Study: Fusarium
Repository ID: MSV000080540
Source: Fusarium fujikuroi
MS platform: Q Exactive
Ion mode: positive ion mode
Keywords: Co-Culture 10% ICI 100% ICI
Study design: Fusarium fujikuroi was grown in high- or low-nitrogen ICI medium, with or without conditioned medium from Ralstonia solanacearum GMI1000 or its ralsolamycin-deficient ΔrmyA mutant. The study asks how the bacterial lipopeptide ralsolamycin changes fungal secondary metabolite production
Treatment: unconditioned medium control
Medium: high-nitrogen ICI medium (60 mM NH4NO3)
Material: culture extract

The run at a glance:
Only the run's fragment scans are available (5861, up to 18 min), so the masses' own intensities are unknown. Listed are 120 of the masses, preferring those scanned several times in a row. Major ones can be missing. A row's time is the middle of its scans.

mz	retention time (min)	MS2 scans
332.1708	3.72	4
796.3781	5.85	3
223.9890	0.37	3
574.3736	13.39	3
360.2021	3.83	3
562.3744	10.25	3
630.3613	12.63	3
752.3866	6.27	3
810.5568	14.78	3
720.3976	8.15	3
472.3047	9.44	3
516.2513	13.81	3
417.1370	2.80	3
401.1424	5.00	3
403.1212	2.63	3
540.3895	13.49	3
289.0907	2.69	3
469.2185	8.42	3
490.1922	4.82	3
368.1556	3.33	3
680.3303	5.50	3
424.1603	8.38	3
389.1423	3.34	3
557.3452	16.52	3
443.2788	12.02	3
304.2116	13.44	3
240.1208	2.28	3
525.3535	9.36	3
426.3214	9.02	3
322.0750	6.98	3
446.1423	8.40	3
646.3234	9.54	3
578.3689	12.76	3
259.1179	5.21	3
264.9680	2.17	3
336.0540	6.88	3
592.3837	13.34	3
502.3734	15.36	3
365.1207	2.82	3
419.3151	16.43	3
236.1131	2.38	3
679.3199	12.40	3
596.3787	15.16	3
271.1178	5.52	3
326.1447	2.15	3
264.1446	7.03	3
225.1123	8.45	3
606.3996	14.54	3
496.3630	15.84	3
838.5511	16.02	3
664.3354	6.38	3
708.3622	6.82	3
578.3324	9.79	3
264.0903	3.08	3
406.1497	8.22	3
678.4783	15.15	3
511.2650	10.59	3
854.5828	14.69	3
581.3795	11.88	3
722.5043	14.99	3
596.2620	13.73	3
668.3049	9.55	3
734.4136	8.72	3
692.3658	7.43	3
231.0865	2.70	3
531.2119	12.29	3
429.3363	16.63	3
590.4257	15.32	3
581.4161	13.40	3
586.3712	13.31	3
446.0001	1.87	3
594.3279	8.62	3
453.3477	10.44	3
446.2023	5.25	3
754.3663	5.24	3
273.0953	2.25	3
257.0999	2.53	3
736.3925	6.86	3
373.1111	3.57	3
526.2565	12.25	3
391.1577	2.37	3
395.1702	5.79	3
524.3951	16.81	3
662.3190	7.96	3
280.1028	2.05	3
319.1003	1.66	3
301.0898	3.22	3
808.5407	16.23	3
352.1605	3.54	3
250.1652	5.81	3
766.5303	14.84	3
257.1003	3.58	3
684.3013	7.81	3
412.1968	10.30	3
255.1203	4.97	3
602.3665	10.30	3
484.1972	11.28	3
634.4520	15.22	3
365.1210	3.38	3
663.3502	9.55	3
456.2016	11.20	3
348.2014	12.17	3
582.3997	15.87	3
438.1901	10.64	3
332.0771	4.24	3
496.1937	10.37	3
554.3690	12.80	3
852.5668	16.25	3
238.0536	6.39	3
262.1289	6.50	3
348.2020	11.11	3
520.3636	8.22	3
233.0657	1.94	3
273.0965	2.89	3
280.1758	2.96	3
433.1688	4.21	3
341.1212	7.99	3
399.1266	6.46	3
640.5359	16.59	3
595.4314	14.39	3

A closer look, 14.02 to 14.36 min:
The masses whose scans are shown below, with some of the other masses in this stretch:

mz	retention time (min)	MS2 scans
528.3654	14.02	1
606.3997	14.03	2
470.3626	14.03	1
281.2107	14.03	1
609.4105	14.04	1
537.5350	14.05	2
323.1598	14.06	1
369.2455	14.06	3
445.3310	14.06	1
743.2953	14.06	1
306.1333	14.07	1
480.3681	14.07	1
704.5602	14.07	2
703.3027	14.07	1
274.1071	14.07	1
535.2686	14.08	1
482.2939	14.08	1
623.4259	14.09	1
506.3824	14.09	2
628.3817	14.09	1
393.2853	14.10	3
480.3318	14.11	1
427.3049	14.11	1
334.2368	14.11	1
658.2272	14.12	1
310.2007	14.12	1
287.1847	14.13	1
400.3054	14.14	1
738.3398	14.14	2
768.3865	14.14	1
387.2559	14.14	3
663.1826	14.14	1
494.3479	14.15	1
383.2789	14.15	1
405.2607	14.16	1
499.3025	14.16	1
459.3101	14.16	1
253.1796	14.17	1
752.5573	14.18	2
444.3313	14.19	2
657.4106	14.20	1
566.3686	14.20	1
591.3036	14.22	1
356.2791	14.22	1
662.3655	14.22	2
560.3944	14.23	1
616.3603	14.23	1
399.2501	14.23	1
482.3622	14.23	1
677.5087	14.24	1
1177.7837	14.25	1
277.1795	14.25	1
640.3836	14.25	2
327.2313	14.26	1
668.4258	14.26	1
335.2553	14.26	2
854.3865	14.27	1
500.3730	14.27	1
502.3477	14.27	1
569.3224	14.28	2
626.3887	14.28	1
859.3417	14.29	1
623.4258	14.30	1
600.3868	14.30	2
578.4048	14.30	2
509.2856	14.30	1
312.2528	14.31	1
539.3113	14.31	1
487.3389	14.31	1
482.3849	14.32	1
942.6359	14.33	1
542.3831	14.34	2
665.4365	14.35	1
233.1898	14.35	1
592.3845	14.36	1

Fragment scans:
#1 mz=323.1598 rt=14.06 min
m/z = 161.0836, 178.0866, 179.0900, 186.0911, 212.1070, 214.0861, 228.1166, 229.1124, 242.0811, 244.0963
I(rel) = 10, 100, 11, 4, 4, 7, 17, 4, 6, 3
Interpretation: Ion C16H23N2O5+, likely [M+NH4]+ of C16H19NO5; structure open. Confidence 0.85.
Peak assignments: 178.0866 C10H12NO2+; 186.0911 C12H12NO+; 212.1070 C14H14NO+; 214.0861 C13H12NO2+; 242.0811 C14H12NO3+

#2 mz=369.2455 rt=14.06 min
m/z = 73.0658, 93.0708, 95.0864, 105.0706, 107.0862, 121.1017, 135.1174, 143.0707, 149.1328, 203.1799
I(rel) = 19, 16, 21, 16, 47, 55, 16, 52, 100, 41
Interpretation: Low-mass fragments fit 149.1328 C11H17+, 135.1174 C10H15+, 121.1017 C9H13+, 107.0862 C8H11+, 105.0706 C8H9+, 95.0864 C7H11+, 93.0708 C7H9+. Tentative formulas, best first: C21H37O3S+ 0.42. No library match.

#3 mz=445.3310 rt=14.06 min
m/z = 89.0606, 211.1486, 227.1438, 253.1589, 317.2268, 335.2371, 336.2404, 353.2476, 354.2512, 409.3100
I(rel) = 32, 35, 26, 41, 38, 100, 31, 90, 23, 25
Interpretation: The ion is C28H45O4+. Confidence 0.98. Likely class: Steroids and steroid derivatives.
Peak assignments: 211.1486 C16H19+; 227.1438 C16H19O+; 409.3100 C28H41O2+

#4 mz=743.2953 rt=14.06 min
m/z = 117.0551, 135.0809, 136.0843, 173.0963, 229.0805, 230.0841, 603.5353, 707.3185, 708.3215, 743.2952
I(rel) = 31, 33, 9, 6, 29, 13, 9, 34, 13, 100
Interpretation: Low-mass fragments fit 135.0809 C9H11O+, 117.0551 C5H9O3+. No formula scored well. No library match.

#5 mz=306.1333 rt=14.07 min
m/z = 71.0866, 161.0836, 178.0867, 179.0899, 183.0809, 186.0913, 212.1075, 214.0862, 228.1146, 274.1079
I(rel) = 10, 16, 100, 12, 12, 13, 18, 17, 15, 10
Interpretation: Comes out with scan 1, and together they fit one molecule, C16H19NO5, as [M+NH4]+ there and [M+H]+ here. The ion is then C16H20NO5+.
Peak assignments: 71.0866 C5H11+; 161.0836 C10H11NO+•; 178.0867 C10H12NO2+; 183.0809 C13H11O+; 186.0913 C12H12NO+; 212.1075 C14H14NO+; 214.0862 C13H12NO2+; 228.1146 C15H16O2+•; 274.1079 C15H16NO4+

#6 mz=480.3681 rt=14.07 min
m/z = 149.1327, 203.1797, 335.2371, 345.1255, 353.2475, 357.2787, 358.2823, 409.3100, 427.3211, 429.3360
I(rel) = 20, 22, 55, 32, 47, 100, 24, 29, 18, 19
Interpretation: The ion is C28H50NO5+. Much of the strong signal is not assigned to this ion.

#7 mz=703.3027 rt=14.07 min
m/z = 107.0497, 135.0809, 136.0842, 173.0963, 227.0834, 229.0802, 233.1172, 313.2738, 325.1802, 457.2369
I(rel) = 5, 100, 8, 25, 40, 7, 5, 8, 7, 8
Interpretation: Low-mass fragments fit 135.0809 C9H11O+, 107.0497 C7H7O+. No formula scored well. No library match.

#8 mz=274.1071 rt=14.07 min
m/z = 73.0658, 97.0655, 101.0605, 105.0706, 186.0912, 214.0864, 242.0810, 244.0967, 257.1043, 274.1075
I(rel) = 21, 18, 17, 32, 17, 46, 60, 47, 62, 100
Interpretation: The ion is C15H16NO4+. Confidence 0.99.
Peak assignments: 73.0658 C4H9O+; 97.0655 C6H9O+; 101.0605 C5H9O2+; 105.0706 C8H9+; 186.0912 C12H12NO+; 214.0864 C13H12NO2+; 242.0810 C14H12NO3+; 244.0967 C14H14NO3+; 257.1043 C15H15NO3+•; 274.1075 C15H16NO4+ (precursor)

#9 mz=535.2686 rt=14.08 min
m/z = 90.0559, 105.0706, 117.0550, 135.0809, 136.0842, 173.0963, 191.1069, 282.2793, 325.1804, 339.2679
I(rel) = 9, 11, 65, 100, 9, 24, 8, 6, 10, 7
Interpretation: Low-mass fragments fit 135.0809 C9H11O+, 117.0550 C5H9O3+, 105.0706 C8H9+, 90.0559 C3H8NO2+. No formula scored well. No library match.

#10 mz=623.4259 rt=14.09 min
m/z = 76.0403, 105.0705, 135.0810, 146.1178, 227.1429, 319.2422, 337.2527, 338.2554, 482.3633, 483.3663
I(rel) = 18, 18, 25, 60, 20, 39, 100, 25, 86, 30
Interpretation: Tentative composition C34H59N2O8+. Confidence 0.82. Likely class: Steroids and steroid derivatives.
Peak assignments: 76.0403 C2H6NO2+; 105.0705 C8H9+; 135.0810 C9H11O+; 146.1178 C7H16NO2+; 227.1429 C16H19O+; 319.2422 C24H31+; 337.2527 C24H33O+; 482.3633 C31H48NO3+

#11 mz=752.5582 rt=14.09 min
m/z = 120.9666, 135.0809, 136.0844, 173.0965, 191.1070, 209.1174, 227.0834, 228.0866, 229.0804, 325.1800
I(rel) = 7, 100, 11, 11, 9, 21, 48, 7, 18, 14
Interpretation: Probably PE O-36:2, C41H80NO7P, as [M+Na]+. Another ion of the same compound would help confirm this. Confidence 0.73.
Peak assignments: 135.0809 C9H11O+; 173.0965 C12H13O+; 191.1070 C12H15O2+; 209.1174 C12H17O3+; 325.1800 C21H25O3+

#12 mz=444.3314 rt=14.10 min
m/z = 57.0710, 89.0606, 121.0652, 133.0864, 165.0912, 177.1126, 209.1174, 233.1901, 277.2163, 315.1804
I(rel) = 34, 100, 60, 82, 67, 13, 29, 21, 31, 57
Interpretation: Likely CC(C)(C)CC(C)(C)c1ccc(OCCOCCOCCOCCOCCO)cc1 (C24H42O6, [M+NH4]+). Confidence 0.75. Likely class: Benzene and substituted derivatives.
Candidates for C24H42O6 [M+NH4]+, with the chance of each: CC(C)(C)CC(C)(C)c1ccc(OCCOCCOCCOCCOCCO)cc1 0.75; other 0.25
Peak assignments: 57.0710 C4H9+; 121.0652 C8H9O+; 165.0912 C10H13O2+; 209.1174 C12H17O3+; 233.1901 C16H25O+; 315.1804 C16H27O6+

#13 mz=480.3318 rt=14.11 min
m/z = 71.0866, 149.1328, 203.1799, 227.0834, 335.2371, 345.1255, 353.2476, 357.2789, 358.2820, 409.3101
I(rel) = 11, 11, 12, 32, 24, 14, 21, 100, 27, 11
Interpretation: Tentative composition C27H46NO6+. Confidence 0.83. Likely class: Steroids and steroid derivatives. This scan alone may not settle the call.
Peak assignments: 71.0866 C5H11+; 149.1328 C11H17+; 203.1799 C15H23+; 335.2371 C24H31O+; 353.2476 C24H33O2+; 357.2789 C24H37O2+

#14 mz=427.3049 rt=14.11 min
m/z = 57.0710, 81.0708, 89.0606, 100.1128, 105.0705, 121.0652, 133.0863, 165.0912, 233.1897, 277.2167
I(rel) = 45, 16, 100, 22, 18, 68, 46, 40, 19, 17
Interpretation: Comes out with scan 12, and together they fit one molecule, C24H42O6, as [M+NH4]+ there and [M+H]+ here. So this ion is probably C24H43O6+.
Candidates for C24H42O6 [M+H]+, with the chance of each: CC(C)(C)CC(C)(C)c1ccc(OCCOCCOCCOCCOCCO)cc1 0.43; other 0.57
Peak assignments: 57.0710 C4H9+; 81.0708 C6H9+; 105.0705 C8H9+; 121.0652 C8H9O+; 165.0912 C10H13O2+; 233.1897 C16H25O+; 277.2167 C18H29O2+

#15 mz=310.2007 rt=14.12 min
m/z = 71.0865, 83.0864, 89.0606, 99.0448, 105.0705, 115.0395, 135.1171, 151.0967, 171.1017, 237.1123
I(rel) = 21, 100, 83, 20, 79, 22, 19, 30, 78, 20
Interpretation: Ion C17H28NO4+, likely [M+NH4]+ of C17H24O4; structure open. Confidence 0.93.
Peak assignments: 71.0865 C5H11+; 83.0864 C6H11+; 99.0448 C5H7O2+; 105.0705 C8H9+; 115.0395 C5H7O3+; 135.1171 C10H15+; 151.0967 C6H15O4+; 171.1017 C9H15O3+; 237.1123 C13H17O4+

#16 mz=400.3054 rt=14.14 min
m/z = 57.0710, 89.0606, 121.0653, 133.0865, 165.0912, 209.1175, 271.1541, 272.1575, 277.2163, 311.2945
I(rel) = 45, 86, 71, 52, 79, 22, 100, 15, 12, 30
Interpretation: Likely Triton X-45(n=4), CC(C)(C)CC(C)(C)c1ccc(OCCOCCOCCOCCO)cc1 (C22H38O5, [M+NH4]+). Confidence 0.77. Likely class: Benzene and substituted derivatives.
Candidates for C22H38O5 [M+NH4]+, with the chance of each: Triton X-45(n=4), CC(C)(C)CC(C)(C)c1ccc(OCCOCCOCCOCCO)cc1 0.77; other 0.23
Peak assignments: 57.0710 C4H9+; 121.0653 C8H9O+; 165.0912 C10H13O2+; 209.1175 C12H17O3+; 271.1541 C14H23O5+; 311.2945 C20H39O2+

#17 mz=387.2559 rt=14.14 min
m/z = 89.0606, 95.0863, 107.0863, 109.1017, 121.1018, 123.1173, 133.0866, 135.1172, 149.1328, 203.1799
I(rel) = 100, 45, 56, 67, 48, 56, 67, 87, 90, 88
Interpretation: Low-mass fragments fit 149.1328 C11H17+, 135.1172 C10H15+, 133.0866 C6H13O3+, 123.1173 C9H15+, 121.1018 C9H13+, 109.1017 C8H13+, 107.0863 C8H11+, 95.0863 C7H11+, 89.0606 C4H9O2+. No formula scored well. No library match.

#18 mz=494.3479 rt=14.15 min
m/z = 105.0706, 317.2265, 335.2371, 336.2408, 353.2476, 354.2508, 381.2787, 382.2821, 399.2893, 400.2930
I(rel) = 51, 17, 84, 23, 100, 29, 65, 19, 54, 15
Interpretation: Tentative composition C28H48NO6+. Much of the strong signal is not assigned to this ion.

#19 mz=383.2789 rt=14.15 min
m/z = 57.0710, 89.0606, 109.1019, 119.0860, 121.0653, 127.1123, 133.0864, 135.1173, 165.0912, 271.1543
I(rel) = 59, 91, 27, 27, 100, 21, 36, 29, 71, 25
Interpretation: Appears at about the same time as scan 16, and the two masses fit one molecule, C22H38O5, as [M+NH4]+ there and [M+H]+ here. That would make the ion C22H39O5+.
Peak assignments: 57.0710 C4H9+; 109.1019 C8H13+; 119.0860 C9H11+; 121.0653 C8H9O+; 127.1123 C8H15O+; 135.1173 C10H15+; 165.0912 C10H13O2+; 271.1543 C14H23O5+

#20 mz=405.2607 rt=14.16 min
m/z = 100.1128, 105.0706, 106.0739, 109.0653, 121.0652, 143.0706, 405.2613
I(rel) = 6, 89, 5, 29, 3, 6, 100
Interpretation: Comes out with scan 16, and together they fit one molecule, C22H38O5, as [M+NH4]+ there and [M+Na]+ here. So this ion is probably C22H38NaO5+.
Peak assignments: 105.0706 C8H9+; 109.0653 C7H9O+; 405.2613 C22H38NaO5+ (precursor)

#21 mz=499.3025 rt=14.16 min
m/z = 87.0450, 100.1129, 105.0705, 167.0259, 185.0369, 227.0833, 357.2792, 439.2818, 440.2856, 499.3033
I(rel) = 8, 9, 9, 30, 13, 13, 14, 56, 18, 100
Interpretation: The ion is C28H44NaO6+. Confidence 0.95.
Peak assignments: 87.0450 C4H7O2+; 105.0705 C8H9+; 357.2792 C24H37O2+; 439.2818 C26H40NaO4+; 499.3033 C28H44NaO6+ (precursor)

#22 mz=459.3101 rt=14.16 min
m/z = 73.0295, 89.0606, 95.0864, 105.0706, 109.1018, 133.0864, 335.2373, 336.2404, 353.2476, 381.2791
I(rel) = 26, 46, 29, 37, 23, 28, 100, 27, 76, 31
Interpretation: Low-mass fragments fit 133.0864 C6H13O3+, 109.1018 C8H13+, 105.0706 C8H9+, 95.0864 C7H11+, 89.0606 C4H9O2+. No formula scored well. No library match.

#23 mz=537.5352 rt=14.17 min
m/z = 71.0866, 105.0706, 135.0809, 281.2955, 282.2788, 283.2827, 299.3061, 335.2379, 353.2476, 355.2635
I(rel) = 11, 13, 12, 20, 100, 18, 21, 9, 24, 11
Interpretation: Ion C34H69N2O2+, likely [M+H]+ of C34H68N2O2; structure open. Confidence 0.78.
Candidates for C34H68N2O2 [M+H]+, with the chance of each: N-[2-(hexadecanoylamino)ethyl]hexadecanamide, CCCCCCCCCCCCCCCC(=O)NCCNC(=O)CCCCCCCCCCCCCCC 0.29; 2-hexyl-N-[2-(2-hexyldecanoylamino)ethyl]decanamide, CCCCCCCCC(CCCCCC)C(=O)NCCNC(=O)C(CCCCCC)CCCCCCCC 0.08; other 0.63
Peak assignments: 71.0866 C5H11+; 105.0706 C8H9+; 135.0809 C9H11O+; 281.2955 C18H37N2+; 282.2788 C18H36NO+; 299.3061 C18H39N2O+

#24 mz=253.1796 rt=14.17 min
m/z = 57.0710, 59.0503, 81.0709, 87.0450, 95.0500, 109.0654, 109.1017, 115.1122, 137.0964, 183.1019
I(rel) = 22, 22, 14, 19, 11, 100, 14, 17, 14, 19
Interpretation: Ion C15H25O3+, likely [M+H]+ of C15H24O3; structure open. Confidence 0.95.
Peak assignments: 57.0710 C4H9+; 59.0503 C3H7O+; 81.0709 C6H9+; 87.0450 C4H7O2+; 95.0500 C6H7O+; 109.0654 C7H9O+; 109.1017 C8H13+; 115.1122 C7H15O+; 137.0964 C9H13O+; 183.1019 C10H15O3+

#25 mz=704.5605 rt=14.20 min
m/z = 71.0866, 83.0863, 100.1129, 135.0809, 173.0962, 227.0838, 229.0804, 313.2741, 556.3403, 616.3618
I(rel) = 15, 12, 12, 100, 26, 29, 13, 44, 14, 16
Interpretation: Probably PE O-34:1, C39H78NO7P, as [M+H]+. This scan alone may not settle the call. Confidence 0.71.
Peak assignments: 71.0866 C5H11+; 83.0863 C6H11+; 100.1129 C6H14N+; 135.0809 C9H11O+; 173.0962 C12H13O+; 227.0838 C11H16O3P+; 313.2741 C19H37O3+

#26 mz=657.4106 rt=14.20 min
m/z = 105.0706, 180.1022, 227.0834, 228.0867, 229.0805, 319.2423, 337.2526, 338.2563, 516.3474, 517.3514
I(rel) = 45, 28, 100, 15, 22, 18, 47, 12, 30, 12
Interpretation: Tentative composition C37H57N2O8+. Another ion of the same compound would help confirm this. Confidence 0.69.
Peak assignments: 105.0706 C8H9+; 180.1022 C10H14NO2+; 319.2423 C24H31+; 337.2526 C24H33O+; 516.3474 C34H46NO3+

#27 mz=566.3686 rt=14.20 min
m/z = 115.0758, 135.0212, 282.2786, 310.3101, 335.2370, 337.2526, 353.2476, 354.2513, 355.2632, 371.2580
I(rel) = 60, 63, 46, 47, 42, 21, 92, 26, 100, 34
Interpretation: Tentative composition C31H52NO8+. Another ion of the same compound would help confirm this. Confidence 0.56.
Peak assignments: 115.0758 C6H11O2+; 282.2786 C18H36NO+; 310.3101 C20H40NO+; 355.2632 C24H35O2+; 371.2580 C24H35O3+

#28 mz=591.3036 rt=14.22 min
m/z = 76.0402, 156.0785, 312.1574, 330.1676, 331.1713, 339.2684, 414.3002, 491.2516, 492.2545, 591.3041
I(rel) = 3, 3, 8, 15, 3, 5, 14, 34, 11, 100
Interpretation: Ion C32H44N2NaO7+, likely [M+Na]+ of C32H44N2O7; structure open. Confidence 0.88.
Peak assignments: 76.0402 C2H6NO2+; 156.0785 C9H11NNa+; 312.1574 C17H23NNaO3+; 330.1676 C17H25NNaO4+; 491.2516 C27H36N2NaO5+; 591.3041 C32H44N2NaO7+ (precursor)

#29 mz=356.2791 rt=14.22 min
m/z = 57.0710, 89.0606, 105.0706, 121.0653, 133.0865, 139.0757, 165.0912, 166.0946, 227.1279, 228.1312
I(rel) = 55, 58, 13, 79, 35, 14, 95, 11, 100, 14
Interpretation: Likely CC(C)(C)CC(C)(C)c1ccc(OCCOCCOCCO)cc1 (C20H34O4, [M+NH4]+). Confidence 0.71. Likely class: Benzene and substituted derivatives.
Candidates for C20H34O4 [M+NH4]+, with the chance of each: CC(C)(C)CC(C)(C)c1ccc(OCCOCCOCCO)cc1 0.71; other 0.29
Peak assignments: 57.0710 C4H9+; 105.0706 C8H9+; 121.0653 C8H9O+; 139.0757 C8H11O2+; 165.0912 C10H13O2+; 227.1279 C12H19O4+

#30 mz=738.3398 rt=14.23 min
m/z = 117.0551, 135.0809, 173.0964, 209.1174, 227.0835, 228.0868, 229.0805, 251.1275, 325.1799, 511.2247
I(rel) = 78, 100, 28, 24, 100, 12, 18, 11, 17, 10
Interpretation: Low-mass fragments fit 135.0809 C9H11O+, 117.0551 C5H9O3+. No formula scored well. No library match.

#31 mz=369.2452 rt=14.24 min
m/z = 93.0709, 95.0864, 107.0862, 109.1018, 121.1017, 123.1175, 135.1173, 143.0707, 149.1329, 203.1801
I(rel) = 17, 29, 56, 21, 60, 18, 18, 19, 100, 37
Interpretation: Tentative formulas, best first: C21H37O3S+ 0.65. Assuming C21H37O3S+: peaks explained: 203.1801 C15H23+, 149.1329 C11H17+, 135.1173 C10H15+, 123.1175 C9H15+, 121.1017 C9H13+, 109.1018 C8H13+, 107.0862 C8H11+, 95.0864 C7H11+, 93.0709 C7H9+. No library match.

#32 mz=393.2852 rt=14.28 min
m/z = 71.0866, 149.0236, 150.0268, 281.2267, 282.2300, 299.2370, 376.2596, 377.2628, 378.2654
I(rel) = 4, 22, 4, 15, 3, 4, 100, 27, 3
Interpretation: Tentative composition C21H37N4O3+. Confidence 0.64.
Candidates for C21H33N3O3 [M+NH4]+, with the chance of each: CC(C)(C)C(=O)Nc1cc(NC(=O)C(C)(C)C)cc(NC(=O)C(C)(C)C)c1 0.25; other 0.75
Peak assignments: 71.0866 C5H11+; 149.0236 C8H5O3+; 376.2596 C21H34N3O3+

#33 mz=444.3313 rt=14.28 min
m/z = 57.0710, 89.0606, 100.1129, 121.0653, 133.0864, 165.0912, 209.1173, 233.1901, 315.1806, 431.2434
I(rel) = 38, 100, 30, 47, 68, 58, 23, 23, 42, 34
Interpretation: The ion is C24H46NO6+. Confidence 1.00.
Peak assignments: 57.0710 C4H9+; 121.0653 C8H9O+; 165.0912 C10H13O2+; 209.1173 C12H17O3+; 233.1901 C16H25O+; 315.1806 C16H27O6+

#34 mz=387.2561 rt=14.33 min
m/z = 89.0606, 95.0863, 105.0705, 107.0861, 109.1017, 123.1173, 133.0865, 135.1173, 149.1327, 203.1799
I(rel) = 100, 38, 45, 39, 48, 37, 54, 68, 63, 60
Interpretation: Low-mass fragments fit 149.1327 C11H17+, 135.1173 C10H15+, 133.0865 C6H13O3+, 123.1173 C9H15+, 109.1017 C8H13+, 107.0861 C8H11+, 105.0705 C8H9+, 95.0863 C7H11+, 89.0606 C4H9O2+. No formula scored well. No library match.

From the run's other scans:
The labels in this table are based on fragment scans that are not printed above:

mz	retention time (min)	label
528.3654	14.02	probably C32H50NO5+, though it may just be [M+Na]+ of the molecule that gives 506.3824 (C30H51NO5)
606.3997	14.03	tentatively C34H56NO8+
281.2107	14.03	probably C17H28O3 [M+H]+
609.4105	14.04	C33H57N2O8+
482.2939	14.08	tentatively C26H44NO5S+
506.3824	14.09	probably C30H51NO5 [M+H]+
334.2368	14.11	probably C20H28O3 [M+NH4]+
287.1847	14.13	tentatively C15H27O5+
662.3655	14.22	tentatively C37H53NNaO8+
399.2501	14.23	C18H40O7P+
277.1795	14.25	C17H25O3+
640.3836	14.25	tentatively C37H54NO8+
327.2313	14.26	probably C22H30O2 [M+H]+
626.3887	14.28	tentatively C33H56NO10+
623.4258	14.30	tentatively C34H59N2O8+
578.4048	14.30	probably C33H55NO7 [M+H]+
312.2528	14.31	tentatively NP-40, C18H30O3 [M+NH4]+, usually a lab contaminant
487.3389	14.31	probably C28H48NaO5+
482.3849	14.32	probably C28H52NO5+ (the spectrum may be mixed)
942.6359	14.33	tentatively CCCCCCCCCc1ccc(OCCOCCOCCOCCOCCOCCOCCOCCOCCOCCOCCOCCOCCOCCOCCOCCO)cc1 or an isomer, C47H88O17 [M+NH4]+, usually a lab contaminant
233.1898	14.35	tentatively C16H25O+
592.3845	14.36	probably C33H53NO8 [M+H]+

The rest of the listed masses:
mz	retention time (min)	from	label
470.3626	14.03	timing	probably [M+H-2H2O]+ of the molecule that gives 506.3824 (C30H51NO5)
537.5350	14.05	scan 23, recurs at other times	probably C34H68N2O2 [M+H]+ (perhaps background, or a peak's tail)
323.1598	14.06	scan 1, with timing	probably [M+NH4]+ of the molecule that gives 306.1333 (C16H19NO5)
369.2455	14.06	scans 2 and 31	unassigned
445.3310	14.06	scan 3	C28H45O4+
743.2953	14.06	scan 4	unassigned
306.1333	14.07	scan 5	probably C16H19NO5 [M+H]+
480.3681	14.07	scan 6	probably C28H50NO5+ (the spectrum may be mixed)
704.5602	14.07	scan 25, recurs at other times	likely PE O-34:1, C39H78NO7P [M+H]+ (perhaps background, or a peak's tail)
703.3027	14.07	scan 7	unassigned
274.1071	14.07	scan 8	C15H16NO4+
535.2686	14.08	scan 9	unassigned
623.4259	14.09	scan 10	tentatively C34H59N2O8+
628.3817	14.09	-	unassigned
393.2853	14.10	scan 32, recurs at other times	tentatively C21H37N4O3+ (perhaps background, or a peak's tail)
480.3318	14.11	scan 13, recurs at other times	tentatively C27H46NO6+ (perhaps background, or a peak's tail)
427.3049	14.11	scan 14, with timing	probably [M+H]+ of the molecule that gives 444.3313 (likely CC(C)(C)CC(C)(C)c1ccc(OCCOCCOCCOCCOCCO)cc1), usually a lab contaminant
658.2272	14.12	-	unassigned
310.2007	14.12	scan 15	probably C17H24O4 [M+NH4]+
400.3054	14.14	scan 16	likely Triton X-45(n=4), C22H38O5 [M+NH4]+, usually a lab contaminant
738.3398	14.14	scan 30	unassigned
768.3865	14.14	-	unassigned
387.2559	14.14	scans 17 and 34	unassigned
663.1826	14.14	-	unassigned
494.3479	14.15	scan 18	tentatively C28H48NO6+ (the spectrum may be mixed)
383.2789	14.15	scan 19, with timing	probably [M+H]+ of the molecule that gives 400.3054 (likely Triton X-45(n=4)), usually a lab contaminant
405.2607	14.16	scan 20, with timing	probably [M+Na]+ of the molecule that gives 400.3054 (likely Triton X-45(n=4)), usually a lab contaminant
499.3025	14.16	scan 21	C28H44NaO6+
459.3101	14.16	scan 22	unassigned
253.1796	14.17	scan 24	probably C15H24O3 [M+H]+
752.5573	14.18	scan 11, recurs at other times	likely PE O-36:2, C41H80NO7P [M+Na]+ (perhaps background, or a peak's tail)
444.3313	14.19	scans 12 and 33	likely CC(C)(C)CC(C)(C)c1ccc(OCCOCCOCCOCCOCCO)cc1, C24H42O6 [M+NH4]+, usually a lab contaminant
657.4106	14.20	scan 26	tentatively C37H57N2O8+
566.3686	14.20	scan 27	tentatively C31H52NO8+
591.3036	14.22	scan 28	probably C32H44N2O7 [M+Na]+
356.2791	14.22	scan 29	likely CC(C)(C)CC(C)(C)c1ccc(OCCOCCOCCO)cc1, C20H34O4 [M+NH4]+, usually a lab contaminant
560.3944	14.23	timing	probably [M+H-H2O]+ of the molecule that gives 578.4048 (C33H55NO7)
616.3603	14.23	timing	probably [M+K]+ of the molecule that gives 578.4048 (C33H55NO7)
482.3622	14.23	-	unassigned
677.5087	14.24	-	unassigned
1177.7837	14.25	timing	probably [2M+Na]+ of the molecule that gives 578.4048 (C33H55NO7)
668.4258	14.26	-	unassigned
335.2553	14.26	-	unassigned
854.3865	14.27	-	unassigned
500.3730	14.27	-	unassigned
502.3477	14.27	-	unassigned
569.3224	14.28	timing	probably [M+H]+ of the molecule that gives 591.3036 (C32H44N2O7)
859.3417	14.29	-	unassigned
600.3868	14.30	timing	probably [M+Na]+ of the molecule that gives 578.4048 (C33H55NO7)
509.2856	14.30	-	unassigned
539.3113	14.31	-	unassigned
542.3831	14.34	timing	probably [M+H-2H2O]+ of the molecule that gives 578.4048 (C33H55NO7)
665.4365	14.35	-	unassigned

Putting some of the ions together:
- At 14.07 min, 2 masses probably come from one molecule, C16H19NO5: 306.1333 [M+H]+ and 323.1598 [M+NH4]+.
- At 14.09 min, 2 masses probably come from one molecule, C30H51NO5: 506.3824 [M+H]+ and 470.3626 [M+H-2H2O]+.
- At 14.14 min, 3 masses probably come from one molecule, likely Triton X-45(n=4) (C22H38O5), usually a lab contaminant: 400.3054 [M+NH4]+, 383.2789 [M+H]+ and 405.2607 [M+Na]+.
- At 14.19 min, 2 masses probably come from one molecule, likely CC(C)(C)CC(C)(C)c1ccc(OCCOCCOCCOCCOCCO)cc1 (C24H42O6), usually a lab contaminant: 444.3313 [M+NH4]+ and 427.3049 [M+H]+.
- At 14.22 min, 2 masses probably come from one molecule, C32H44N2O7: 591.3036 [M+Na]+ and 569.3224 [M+H]+.
- At 14.30 min, 6 masses probably come from one molecule, C33H55NO7: 578.4048 [M+H]+, 600.3868 [M+Na]+, 616.3603 [M+K]+, 560.3944 [M+H-H2O]+, 542.3831 [M+H-2H2O]+ and 1177.7837 [2M+Na]+.